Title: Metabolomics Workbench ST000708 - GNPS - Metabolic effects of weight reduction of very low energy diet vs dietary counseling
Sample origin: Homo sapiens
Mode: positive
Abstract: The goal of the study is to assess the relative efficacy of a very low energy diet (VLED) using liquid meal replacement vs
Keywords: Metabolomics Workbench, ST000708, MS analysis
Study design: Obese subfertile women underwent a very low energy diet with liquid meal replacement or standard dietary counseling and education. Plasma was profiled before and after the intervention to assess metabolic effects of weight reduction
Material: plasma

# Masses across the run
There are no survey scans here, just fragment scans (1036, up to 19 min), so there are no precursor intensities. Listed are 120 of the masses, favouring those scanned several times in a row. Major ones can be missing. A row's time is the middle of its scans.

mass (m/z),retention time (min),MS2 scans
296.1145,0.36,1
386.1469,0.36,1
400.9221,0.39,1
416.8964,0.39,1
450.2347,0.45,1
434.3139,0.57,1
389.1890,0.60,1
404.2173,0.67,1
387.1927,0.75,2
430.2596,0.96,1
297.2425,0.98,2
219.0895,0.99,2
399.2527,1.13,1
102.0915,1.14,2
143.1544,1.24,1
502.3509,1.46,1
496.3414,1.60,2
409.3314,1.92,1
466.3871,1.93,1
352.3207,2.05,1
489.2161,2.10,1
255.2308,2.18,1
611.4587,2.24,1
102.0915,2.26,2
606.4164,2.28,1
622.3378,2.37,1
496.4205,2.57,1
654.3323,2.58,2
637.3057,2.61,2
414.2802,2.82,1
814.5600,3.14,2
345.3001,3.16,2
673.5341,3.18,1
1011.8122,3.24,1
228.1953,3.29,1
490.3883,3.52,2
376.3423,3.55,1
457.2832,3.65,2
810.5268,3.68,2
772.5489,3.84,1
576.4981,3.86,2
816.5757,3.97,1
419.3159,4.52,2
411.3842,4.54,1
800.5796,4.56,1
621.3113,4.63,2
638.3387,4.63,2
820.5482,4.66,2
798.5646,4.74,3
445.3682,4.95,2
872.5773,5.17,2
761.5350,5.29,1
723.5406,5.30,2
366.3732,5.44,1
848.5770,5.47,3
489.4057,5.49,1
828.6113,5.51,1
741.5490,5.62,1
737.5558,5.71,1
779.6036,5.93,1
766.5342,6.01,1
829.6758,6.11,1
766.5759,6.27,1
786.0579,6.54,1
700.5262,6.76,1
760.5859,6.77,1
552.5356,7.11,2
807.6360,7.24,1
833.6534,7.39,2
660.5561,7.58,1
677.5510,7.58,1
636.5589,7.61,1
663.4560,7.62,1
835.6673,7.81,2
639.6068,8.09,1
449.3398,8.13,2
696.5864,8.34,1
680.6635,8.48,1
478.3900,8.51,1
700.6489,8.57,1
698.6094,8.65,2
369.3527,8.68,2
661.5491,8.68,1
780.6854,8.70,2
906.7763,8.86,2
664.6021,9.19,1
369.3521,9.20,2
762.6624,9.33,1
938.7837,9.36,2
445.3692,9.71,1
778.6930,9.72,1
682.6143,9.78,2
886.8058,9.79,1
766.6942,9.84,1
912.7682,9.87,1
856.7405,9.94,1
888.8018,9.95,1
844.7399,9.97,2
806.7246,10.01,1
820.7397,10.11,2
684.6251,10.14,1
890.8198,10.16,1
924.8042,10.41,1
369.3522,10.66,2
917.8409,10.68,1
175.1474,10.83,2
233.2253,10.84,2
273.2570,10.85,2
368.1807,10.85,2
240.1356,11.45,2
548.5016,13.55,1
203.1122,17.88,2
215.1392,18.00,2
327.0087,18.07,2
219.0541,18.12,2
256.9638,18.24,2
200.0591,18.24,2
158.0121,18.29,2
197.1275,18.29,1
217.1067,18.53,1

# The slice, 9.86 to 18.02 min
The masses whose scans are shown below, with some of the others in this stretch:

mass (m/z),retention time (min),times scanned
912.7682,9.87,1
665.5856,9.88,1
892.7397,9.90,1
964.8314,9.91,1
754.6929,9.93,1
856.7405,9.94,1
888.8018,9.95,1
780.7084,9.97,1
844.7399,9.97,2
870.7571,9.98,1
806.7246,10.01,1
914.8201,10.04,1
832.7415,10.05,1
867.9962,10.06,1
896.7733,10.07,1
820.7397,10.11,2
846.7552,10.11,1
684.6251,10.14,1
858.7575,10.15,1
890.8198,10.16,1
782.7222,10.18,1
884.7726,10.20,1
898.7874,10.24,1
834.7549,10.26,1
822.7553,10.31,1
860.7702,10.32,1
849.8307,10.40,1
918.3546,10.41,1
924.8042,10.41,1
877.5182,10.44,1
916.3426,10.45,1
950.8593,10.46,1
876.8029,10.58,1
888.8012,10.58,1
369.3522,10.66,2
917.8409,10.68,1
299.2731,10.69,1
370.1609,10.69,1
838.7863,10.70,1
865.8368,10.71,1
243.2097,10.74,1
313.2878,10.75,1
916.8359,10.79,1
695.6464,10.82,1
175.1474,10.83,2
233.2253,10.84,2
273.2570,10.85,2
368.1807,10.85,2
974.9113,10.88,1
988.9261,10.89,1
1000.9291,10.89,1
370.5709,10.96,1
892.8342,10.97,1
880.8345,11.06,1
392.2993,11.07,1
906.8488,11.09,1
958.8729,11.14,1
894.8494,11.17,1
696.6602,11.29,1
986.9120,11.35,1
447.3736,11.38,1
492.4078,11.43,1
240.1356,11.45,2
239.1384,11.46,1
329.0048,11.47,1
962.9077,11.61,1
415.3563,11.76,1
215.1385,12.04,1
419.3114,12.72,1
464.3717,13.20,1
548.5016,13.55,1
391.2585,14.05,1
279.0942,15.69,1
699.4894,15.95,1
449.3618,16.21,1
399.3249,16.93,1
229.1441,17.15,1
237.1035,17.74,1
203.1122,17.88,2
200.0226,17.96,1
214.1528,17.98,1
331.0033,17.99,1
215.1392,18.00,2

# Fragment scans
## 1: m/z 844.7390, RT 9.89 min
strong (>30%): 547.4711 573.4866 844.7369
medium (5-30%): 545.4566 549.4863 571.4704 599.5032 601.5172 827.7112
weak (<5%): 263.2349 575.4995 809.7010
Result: [M+NH4]+ of TG 50:4, C53H94O6 (rule-based lipid annotation).
Peak formulas, by exact mass:
  m/z 545.4566 C35H61O4+
  m/z 547.4711 C35H63O4+
  m/z 549.4863 C35H65O4+
  m/z 571.4704 C37H63O4+
  m/z 573.4866 C37H65O4+
  m/z 575.4995 C37H67O4+
  m/z 599.5032 C39H67O4+
  m/z 601.5172 C39H69O4+
  m/z 809.7010 C53H93O5+ (H2O + NH3 lost)
  m/z 827.7112 C53H95O6+ (NH3 lost)
  m/z 844.7369 C53H98NO6+ (precursor)

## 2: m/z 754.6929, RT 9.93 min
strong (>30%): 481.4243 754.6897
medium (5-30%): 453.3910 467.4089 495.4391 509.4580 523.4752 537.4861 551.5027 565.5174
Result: triacylglycerol; TG 43:0; C46H88O6; [M+NH4]+.
Peak formulas, by exact mass:
  m/z 453.3910 C28H53O4+
  m/z 467.4089 C29H55O4+
  m/z 481.4243 C30H57O4+
  m/z 495.4391 C31H59O4+
  m/z 509.4580 C32H61O4+
  m/z 523.4752 C33H63O4+
  m/z 537.4861 C34H65O4+
  m/z 551.5027 C35H67O4+
  m/z 565.5174 C36H69O4+ (C10H23NO2 lost)
  m/z 754.6897 C46H92NO6+ (precursor)

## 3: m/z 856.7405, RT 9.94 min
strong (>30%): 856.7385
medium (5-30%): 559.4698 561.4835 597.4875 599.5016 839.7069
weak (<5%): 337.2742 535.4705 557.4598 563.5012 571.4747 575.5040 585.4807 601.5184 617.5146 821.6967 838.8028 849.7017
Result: triacylglycerol; TG 51:5; C54H94O6; [M+NH4]+. Only the total of carbons and double bonds is known.
Peak formulas, by exact mass:
  m/z 337.2742 C21H37O3+
  m/z 535.4705 C34H63O4+
  m/z 557.4598 C36H61O4+
  m/z 559.4698 C36H63O4+
  m/z 561.4835 C36H65O4+
  m/z 563.5012 C36H67O4+
  m/z 571.4747 C37H63O4+
  m/z 575.5040 C37H67O4+
  m/z 597.4875 C39H65O4+
  m/z 599.5016 C39H67O4+
  m/z 601.5184 C39H69O4+
  m/z 617.5146 C39H69O5+
  m/z 821.6967 C54H93O5+ (H2O + NH3 lost)
  m/z 839.7069 C54H95O6+ (NH3 lost)
  m/z 856.7385 C54H98NO6+ (precursor)

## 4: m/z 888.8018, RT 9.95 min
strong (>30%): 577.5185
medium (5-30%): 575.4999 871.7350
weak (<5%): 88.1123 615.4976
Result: Ion C56H106NO6+, likely [M+NH4]+ of C56H102O6; structure open.
Peak formulas, by exact mass:
  m/z 575.4999 C37H67O4+
  m/z 577.5185 C37H69O4+

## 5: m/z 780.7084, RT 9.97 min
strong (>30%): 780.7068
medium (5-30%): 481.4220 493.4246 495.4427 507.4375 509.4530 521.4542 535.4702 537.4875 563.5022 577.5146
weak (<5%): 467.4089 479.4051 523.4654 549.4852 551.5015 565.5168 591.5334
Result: triacylglycerol; TG 45:1; C48H90O6; [M+NH4]+.
Peak formulas, by exact mass:
  m/z 467.4089 C29H55O4+
  m/z 481.4220 C30H57O4+
  m/z 493.4246 C31H57O4+
  m/z 495.4427 C31H59O4+
  m/z 507.4375 C32H59O4+
  m/z 509.4530 C32H61O4+
  m/z 521.4542 C33H61O4+
  m/z 535.4702 C34H63O4+
  m/z 537.4875 C34H65O4+
  m/z 549.4852 C35H65O4+
  m/z 551.5015 C35H67O4+
  m/z 563.5022 C36H67O4+
  m/z 565.5168 C36H69O4+
  m/z 577.5146 C37H69O4+
  m/z 591.5334 C38H71O4+ (C10H23NO2 lost)
  m/z 780.7068 C48H94NO6+ (precursor)

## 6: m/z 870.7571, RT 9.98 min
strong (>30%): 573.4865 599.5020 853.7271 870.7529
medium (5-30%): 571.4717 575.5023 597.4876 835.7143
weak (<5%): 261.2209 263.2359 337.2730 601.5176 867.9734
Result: Lipid: TG 52:5 (C55H96O6, [M+NH4]+).
Peak formulas, by exact mass:
  m/z 263.2359 C18H31O+
  m/z 571.4717 C37H63O4+
  m/z 573.4865 C37H65O4+
  m/z 575.5023 C37H67O4+
  m/z 597.4876 C39H65O4+
  m/z 599.5020 C39H67O4+
  m/z 601.5176 C39H69O4+
  m/z 835.7143 C55H95O5+ (H2O + NH3 lost)
  m/z 853.7271 C55H97O6+ (NH3 lost)
  m/z 870.7529 C55H100NO6+ (precursor)

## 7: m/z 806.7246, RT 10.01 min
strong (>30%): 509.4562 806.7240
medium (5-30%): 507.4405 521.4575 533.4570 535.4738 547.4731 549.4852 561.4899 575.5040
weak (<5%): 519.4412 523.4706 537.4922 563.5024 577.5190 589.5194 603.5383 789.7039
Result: Lipid: TG 47:2 (C50H92O6, [M+NH4]+). Only the total of carbons and double bonds is known.
Peak formulas, by exact mass:
  m/z 507.4405 C32H59O4+
  m/z 509.4562 C32H61O4+
  m/z 519.4412 C33H59O4+
  m/z 521.4575 C33H61O4+
  m/z 523.4706 C33H63O4+
  m/z 533.4570 C34H61O4+
  m/z 535.4738 C34H63O4+
  m/z 547.4731 C35H63O4+
  m/z 549.4852 C35H65O4+
  m/z 561.4899 C36H65O4+
  m/z 563.5024 C36H67O4+
  m/z 575.5040 C37H67O4+
  m/z 577.5190 C37H69O4+
  m/z 589.5194 C38H69O4+
  m/z 603.5383 C39H71O4+
  m/z 806.7240 C50H96NO6+ (precursor)

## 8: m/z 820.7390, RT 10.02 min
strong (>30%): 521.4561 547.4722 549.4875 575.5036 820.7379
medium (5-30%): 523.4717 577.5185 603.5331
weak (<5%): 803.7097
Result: [M+NH4]+ of TG 48:2, C51H94O6 (rule-based lipid annotation).
Peak formulas, by exact mass:
  m/z 521.4561 C33H61O4+
  m/z 523.4717 C33H63O4+
  m/z 547.4722 C35H63O4+
  m/z 549.4875 C35H65O4+
  m/z 575.5036 C37H67O4+
  m/z 577.5185 C37H69O4+
  m/z 603.5331 C39H71O4+
  m/z 803.7097 C51H95O6+ (NH3 lost)
  m/z 820.7379 C51H98NO6+ (precursor)

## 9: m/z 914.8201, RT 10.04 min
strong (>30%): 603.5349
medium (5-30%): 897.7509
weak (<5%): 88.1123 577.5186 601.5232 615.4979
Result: Ion C58H108NO6+, likely [M+NH4]+ of C58H104O6; structure open.
Peak formulas, by exact mass:
  m/z 577.5186 C37H69O4+
  m/z 603.5349 C39H71O4+

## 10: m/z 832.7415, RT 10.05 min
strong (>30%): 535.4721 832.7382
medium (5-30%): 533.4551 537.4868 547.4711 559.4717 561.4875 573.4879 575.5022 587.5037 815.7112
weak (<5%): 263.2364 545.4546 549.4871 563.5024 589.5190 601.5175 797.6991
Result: Level 3: TG 49:3 | C52H94O6 | [M+NH4]+.
Peak formulas, by exact mass:
  m/z 533.4551 C34H61O4+
  m/z 535.4721 C34H63O4+
  m/z 537.4868 C34H65O4+
  m/z 545.4546 C35H61O4+
  m/z 547.4711 C35H63O4+
  m/z 549.4871 C35H65O4+
  m/z 559.4717 C36H63O4+
  m/z 561.4875 C36H65O4+
  m/z 563.5024 C36H67O4+
  m/z 573.4879 C37H65O4+
  m/z 575.5022 C37H67O4+
  m/z 587.5037 C38H67O4+
  m/z 589.5190 C38H69O4+
  m/z 601.5175 C39H69O4+
  m/z 797.6991 C52H93O5+ (H2O + NH3 lost)
  m/z 815.7112 C52H95O6+ (NH3 lost)
  m/z 832.7382 C52H98NO6+ (precursor)

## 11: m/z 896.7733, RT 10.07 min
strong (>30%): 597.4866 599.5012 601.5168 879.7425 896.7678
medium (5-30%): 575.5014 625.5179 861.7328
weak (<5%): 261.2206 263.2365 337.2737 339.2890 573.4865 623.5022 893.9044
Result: triacylglycerol; TG 54:6; C57H98O6; [M+NH4]+.
Peak formulas, by exact mass:
  m/z 261.2206 C18H29O+
  m/z 573.4865 C37H65O4+
  m/z 575.5014 C37H67O4+
  m/z 597.4866 C39H65O4+
  m/z 599.5012 C39H67O4+
  m/z 601.5168 C39H69O4+
  m/z 623.5022 C41H67O4+
  m/z 625.5179 C41H69O4+
  m/z 861.7328 C57H97O5+ (H2O + NH3 lost)
  m/z 879.7425 C57H99O6+ (NH3 lost)
  m/z 896.7678 C57H102NO6+ (precursor)

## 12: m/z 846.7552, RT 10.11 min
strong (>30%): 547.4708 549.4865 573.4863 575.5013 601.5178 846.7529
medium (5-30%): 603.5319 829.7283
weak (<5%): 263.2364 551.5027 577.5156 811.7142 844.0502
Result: triacylglycerol; TG 50:3; C53H96O6; [M+NH4]+.
Peak formulas, by exact mass:
  m/z 263.2364 C18H31O+
  m/z 547.4708 C35H63O4+
  m/z 549.4865 C35H65O4+
  m/z 551.5027 C35H67O4+
  m/z 573.4863 C37H65O4+
  m/z 575.5013 C37H67O4+
  m/z 601.5178 C39H69O4+
  m/z 603.5319 C39H71O4+
  m/z 811.7142 C53H95O5+ (H2O + NH3 lost)
  m/z 829.7283 C53H97O6+ (NH3 lost)
  m/z 846.7529 C53H100NO6+ (precursor)

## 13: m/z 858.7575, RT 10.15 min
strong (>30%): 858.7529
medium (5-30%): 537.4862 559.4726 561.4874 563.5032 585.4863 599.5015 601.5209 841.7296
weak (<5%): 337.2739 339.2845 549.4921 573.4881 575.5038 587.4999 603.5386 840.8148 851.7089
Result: Lipid: TG 51:4 (C54H96O6, [M+NH4]+). Sum composition; the individual chains are not resolved.
Peak formulas, by exact mass:
  m/z 337.2739 C21H37O3+
  m/z 537.4862 C34H65O4+
  m/z 559.4726 C36H63O4+
  m/z 561.4874 C36H65O4+
  m/z 563.5032 C36H67O4+
  m/z 573.4881 C37H65O4+
  m/z 575.5038 C37H67O4+
  m/z 585.4863 C38H65O4+
  m/z 587.4999 C38H67O4+
  m/z 599.5015 C39H67O4+
  m/z 601.5209 C39H69O4+
  m/z 841.7296 C54H97O6+ (NH3 lost)
  m/z 858.7529 C54H100NO6+ (precursor)

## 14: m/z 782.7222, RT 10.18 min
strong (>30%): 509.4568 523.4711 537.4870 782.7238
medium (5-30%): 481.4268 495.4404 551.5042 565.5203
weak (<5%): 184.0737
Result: [M+NH4]+ of TG 45:0, C48H92O6 (rule-based lipid annotation). Sum composition; the individual chains are not resolved.
Peak formulas, by exact mass:
  m/z 481.4268 C30H57O4+
  m/z 495.4404 C31H59O4+
  m/z 509.4568 C32H61O4+
  m/z 523.4711 C33H63O4+
  m/z 537.4870 C34H65O4+
  m/z 551.5042 C35H67O4+
  m/z 565.5203 C36H69O4+
  m/z 782.7238 C48H96NO6+ (precursor)

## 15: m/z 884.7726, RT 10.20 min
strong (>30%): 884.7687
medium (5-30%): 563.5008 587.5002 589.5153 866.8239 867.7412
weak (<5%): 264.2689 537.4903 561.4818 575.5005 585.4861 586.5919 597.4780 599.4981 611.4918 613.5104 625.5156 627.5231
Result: [M+NH4]+ of TG 53:5, C56H98O6 (rule-based lipid annotation).
Peak formulas, by exact mass:
  m/z 264.2689 C18H34N+
  m/z 563.5008 C36H67O4+
  m/z 575.5005 C37H67O4+
  m/z 585.4861 C38H65O4+
  m/z 586.5919 C40H76NO+
  m/z 587.5002 C38H67O4+
  m/z 589.5153 C38H69O4+
  m/z 597.4780 C38H63NO4+•
  m/z 625.5156 C41H69O4+
  m/z 867.7412 C56H99O6+ (NH3 lost)
  m/z 884.7687 C56H102NO6+ (precursor)

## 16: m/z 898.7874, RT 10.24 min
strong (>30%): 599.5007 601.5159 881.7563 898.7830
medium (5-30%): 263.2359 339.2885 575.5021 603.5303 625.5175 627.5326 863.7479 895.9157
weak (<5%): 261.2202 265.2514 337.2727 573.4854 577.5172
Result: [M+NH4]+ of TG 54:5, C57H100O6 (rule-based lipid annotation).
Peak formulas, by exact mass:
  m/z 263.2359 C18H31O+
  m/z 337.2727 C21H37O3+
  m/z 339.2885 C21H39O3+
  m/z 575.5021 C37H67O4+
  m/z 599.5007 C39H67O4+
  m/z 601.5159 C39H69O4+
  m/z 603.5303 C39H71O4+
  m/z 625.5175 C41H69O4+
  m/z 627.5326 C41H71O4+
  m/z 863.7479 C57H99O5+ (H2O + NH3 lost)
  m/z 881.7563 C57H101O6+ (NH3 lost)
  m/z 898.7830 C57H104NO6+ (precursor)

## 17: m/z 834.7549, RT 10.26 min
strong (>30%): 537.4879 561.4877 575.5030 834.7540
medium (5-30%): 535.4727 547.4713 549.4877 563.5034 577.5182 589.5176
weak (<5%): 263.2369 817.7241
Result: triacylglycerol; TG 49:2; C52H96O6; [M+NH4]+. Sum composition; the individual chains are not resolved.
Peak formulas, by exact mass:
  m/z 535.4727 C34H63O4+
  m/z 537.4879 C34H65O4+
  m/z 547.4713 C35H63O4+
  m/z 549.4877 C35H65O4+
  m/z 561.4877 C36H65O4+
  m/z 563.5034 C36H67O4+
  m/z 575.5030 C37H67O4+
  m/z 577.5182 C37H69O4+
  m/z 589.5176 C38H69O4+
  m/z 817.7241 C52H97O6+ (NH3 lost)
  m/z 834.7540 C52H100NO6+ (precursor)

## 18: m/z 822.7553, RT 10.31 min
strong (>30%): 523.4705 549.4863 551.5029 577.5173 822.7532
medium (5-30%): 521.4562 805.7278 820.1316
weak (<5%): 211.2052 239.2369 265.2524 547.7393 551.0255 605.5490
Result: Lipid: TG 48:1 (C51H96O6, [M+NH4]+).
Peak formulas, by exact mass:
  m/z 239.2369 C16H31O+
  m/z 265.2524 C18H33O+
  m/z 521.4562 C33H61O4+
  m/z 523.4705 C33H63O4+
  m/z 549.4863 C35H65O4+
  m/z 551.5029 C35H67O4+
  m/z 577.5173 C37H69O4+
  m/z 605.5490 C39H73O4+
  m/z 805.7278 C51H97O6+ (NH3 lost)
  m/z 822.7532 C51H100NO6+ (precursor)

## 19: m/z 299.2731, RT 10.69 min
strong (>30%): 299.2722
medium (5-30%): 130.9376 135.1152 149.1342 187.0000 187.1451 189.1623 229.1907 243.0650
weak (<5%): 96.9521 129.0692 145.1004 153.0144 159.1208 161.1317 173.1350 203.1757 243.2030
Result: Small ions: 161.1317 C12H17+, 145.1004 C11H13+, 129.0692 C10H9+.

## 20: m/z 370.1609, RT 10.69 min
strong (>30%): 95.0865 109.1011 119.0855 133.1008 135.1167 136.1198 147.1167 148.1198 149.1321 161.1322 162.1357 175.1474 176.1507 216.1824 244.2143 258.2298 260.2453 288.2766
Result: Small ions: 161.1322 C12H17+, 149.1321 C11H17+, 147.1167 C11H15+, 135.1167 C10H15+, 133.1008 C10H13+, 119.0855 C9H11+, 109.1011 C8H13+, 95.0865 C7H11+.

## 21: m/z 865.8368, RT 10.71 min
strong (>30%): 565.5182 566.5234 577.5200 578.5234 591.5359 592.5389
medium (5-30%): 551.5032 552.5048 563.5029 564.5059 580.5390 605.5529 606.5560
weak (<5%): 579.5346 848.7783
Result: Best ion formula, uncertain: C54H109N2O5+. This ion alone may not settle the call.
Peak formulas, by exact mass:
  m/z 551.5032 C35H67O4+
  m/z 565.5182 C36H69O4+

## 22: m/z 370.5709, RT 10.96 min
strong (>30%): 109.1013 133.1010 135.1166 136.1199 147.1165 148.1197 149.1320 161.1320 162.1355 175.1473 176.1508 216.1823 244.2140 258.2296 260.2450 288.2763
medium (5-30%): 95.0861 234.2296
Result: Small ions: 161.1320 C12H17+, 149.1320 C11H17+, 147.1165 C11H15+, 135.1166 C10H15+, 133.1010 C10H13+, 109.1013 C8H13+, 95.0861 C7H11+.

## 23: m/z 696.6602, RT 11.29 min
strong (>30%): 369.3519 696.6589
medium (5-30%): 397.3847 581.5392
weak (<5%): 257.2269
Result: Tentatively the lipid CE 20:1 (C47H82O2, [M+NH4]+).
Peak formulas, by exact mass:
  m/z 369.3519 C27H45+
  m/z 397.3847 C29H49+
  m/z 696.6589 C47H86NO2+ (precursor)

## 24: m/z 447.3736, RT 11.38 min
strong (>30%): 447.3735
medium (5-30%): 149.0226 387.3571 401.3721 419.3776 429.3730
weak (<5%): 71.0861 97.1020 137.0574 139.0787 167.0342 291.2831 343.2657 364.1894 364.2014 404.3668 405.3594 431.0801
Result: Neutral losses: CO to 419.3776, HNCO to 404.3668. Small ions: 97.1020 C7H13+, 71.0861 C5H11+.

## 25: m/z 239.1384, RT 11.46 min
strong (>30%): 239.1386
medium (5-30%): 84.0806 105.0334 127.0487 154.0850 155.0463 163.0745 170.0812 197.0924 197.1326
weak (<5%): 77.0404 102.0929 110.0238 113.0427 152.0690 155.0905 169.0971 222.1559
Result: Best ion formula, uncertain: C12H19N2O3+. The call may need more than this one scan.
Peak formulas, by exact mass:
  m/z 84.0806 C5H10N+ (C7H9NO3 lost)
  m/z 105.0334 C7H5O+ (C5H14N2O2 lost)
  m/z 110.0238 C5H4NO2+ (C7H15NO lost)
  m/z 163.0745 C10H11O2+ (C2H8N2O lost)
  m/z 169.0971 C8H13N2O2+ (C4H6O lost)
  m/z 170.0812 C8H12NO3+ (C4H7N lost)
  m/z 197.0924 C9H13N2O3+ (C3H6 lost)
  m/z 239.1386 C12H19N2O3+ (precursor)

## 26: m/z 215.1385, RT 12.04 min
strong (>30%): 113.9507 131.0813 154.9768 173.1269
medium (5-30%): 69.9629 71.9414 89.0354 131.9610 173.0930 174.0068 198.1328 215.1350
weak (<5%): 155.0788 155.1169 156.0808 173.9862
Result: Neutral losses: C2H2O to 173.1269. Small ions: 131.0813 C5H11N2O2+.

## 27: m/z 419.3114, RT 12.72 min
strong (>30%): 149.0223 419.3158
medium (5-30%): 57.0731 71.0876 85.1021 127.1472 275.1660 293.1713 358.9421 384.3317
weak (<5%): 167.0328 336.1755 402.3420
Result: Small ions: 127.1472 C9H19+, 85.1021 C6H13+.

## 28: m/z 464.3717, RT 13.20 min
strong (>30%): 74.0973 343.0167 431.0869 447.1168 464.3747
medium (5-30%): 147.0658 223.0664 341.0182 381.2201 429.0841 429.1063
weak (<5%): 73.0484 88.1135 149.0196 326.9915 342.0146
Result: Best ion formula, uncertain: C28H50NO4+. This scan alone may not settle the call.

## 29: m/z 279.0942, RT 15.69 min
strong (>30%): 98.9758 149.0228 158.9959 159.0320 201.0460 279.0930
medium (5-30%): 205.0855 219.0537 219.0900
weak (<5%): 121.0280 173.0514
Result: Ion formula C18H16OP+; adduct and structure open. Much of the strong signal is not assigned to this ion.

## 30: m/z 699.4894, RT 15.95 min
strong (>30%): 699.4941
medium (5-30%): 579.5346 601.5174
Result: Ion C37H73NaO8P+, likely [M+Na]+ of C37H73O8P; structure open.
Peak formulas, by exact mass:
  m/z 579.5346 C35H72NaO4+ (C2HO4P lost)
  m/z 601.5174 C37H70NaO4+ (H3PO4 lost)
  m/z 699.4941 C37H73NaO8P+ (precursor)

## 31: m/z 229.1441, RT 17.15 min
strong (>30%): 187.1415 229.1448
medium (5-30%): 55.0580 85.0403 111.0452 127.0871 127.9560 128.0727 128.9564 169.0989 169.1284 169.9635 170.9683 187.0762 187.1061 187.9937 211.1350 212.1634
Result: Best ion formula, uncertain: C12H21O4+. The call may need more than this one scan.

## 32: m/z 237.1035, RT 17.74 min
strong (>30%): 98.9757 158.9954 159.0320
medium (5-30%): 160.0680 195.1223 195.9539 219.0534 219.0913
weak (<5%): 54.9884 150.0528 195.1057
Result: Likely calcium adduct ion: CaC9H20NO2Na+.

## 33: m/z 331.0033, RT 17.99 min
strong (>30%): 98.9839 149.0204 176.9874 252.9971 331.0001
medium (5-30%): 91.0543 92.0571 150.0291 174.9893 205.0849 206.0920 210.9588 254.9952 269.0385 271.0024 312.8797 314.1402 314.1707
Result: Small ions: 91.0543 C7H7+. Often a marker: 91.0543 (benzyl or tropylium); isomers are possible.

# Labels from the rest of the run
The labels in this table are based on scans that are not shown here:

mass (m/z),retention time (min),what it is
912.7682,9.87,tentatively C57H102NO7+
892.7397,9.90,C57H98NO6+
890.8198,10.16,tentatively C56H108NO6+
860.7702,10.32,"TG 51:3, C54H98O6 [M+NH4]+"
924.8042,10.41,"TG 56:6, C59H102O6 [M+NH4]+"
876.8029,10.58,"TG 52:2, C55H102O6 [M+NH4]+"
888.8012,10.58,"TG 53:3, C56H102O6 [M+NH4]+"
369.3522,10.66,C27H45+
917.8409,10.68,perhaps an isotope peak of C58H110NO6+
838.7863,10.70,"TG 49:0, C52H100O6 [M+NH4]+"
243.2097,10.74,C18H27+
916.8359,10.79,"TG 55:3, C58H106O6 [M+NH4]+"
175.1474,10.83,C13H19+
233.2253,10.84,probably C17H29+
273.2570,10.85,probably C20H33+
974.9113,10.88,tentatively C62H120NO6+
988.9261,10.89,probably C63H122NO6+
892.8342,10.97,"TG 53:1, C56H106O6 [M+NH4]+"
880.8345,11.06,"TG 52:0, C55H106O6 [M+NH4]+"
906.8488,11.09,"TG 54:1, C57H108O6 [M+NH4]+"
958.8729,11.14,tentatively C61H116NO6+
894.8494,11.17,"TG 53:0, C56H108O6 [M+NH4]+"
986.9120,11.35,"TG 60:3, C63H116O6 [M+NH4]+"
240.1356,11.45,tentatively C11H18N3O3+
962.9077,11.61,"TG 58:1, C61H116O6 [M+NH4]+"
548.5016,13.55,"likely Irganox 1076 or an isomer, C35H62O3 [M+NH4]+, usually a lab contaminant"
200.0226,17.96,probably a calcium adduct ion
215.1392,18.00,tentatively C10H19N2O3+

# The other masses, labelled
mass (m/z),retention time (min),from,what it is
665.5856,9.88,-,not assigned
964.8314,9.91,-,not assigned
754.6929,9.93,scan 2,"TG 43:0, C46H88O6 [M+NH4]+"
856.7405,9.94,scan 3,"TG 51:5, C54H94O6 [M+NH4]+"
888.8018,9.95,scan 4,probably C56H102O6 [M+NH4]+
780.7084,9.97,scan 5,"TG 45:1, C48H90O6 [M+NH4]+"
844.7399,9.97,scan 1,"TG 50:4, C53H94O6 [M+NH4]+"
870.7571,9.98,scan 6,"TG 52:5, C55H96O6 [M+NH4]+"
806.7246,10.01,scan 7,"TG 47:2, C50H92O6 [M+NH4]+"
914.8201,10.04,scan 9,probably C58H104O6 [M+NH4]+
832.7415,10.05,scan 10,"TG 49:3, C52H94O6 [M+NH4]+"
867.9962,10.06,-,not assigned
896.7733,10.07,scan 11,"TG 54:6, C57H98O6 [M+NH4]+"
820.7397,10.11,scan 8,"TG 48:2, C51H94O6 [M+NH4]+"
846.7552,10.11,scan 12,"TG 50:3, C53H96O6 [M+NH4]+"
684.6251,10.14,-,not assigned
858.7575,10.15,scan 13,"TG 51:4, C54H96O6 [M+NH4]+"
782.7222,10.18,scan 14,"TG 45:0, C48H92O6 [M+NH4]+"
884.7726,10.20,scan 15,"TG 53:5, C56H98O6 [M+NH4]+"
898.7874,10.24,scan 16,"TG 54:5, C57H100O6 [M+NH4]+"
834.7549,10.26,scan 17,"TG 49:2, C52H96O6 [M+NH4]+"
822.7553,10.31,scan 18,"TG 48:1, C51H96O6 [M+NH4]+"
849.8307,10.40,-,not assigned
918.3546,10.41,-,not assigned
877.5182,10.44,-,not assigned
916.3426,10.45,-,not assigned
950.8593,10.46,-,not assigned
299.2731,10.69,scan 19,not assigned
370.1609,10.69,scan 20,not assigned
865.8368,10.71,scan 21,tentatively C54H109N2O5+
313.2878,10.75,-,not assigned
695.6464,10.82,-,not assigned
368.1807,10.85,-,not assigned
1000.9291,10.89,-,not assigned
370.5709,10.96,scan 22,not assigned
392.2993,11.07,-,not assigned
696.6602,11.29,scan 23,"tentatively CE 20:1, C47H82O2 [M+NH4]+"
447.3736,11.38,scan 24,not assigned
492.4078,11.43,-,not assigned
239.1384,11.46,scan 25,tentatively C12H19N2O3+
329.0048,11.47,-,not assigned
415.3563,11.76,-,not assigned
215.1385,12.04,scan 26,not assigned
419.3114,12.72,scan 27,not assigned
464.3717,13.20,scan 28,tentatively C28H50NO4+
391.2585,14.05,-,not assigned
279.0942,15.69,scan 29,probably C18H16OP+ (the spectrum may be mixed)
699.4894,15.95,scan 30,probably C37H73O8P [M+Na]+
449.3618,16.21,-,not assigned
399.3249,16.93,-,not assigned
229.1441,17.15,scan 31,tentatively C12H21O4+
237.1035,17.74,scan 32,probably a calcium adduct ion
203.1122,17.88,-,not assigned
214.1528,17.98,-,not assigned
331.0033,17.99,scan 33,not assigned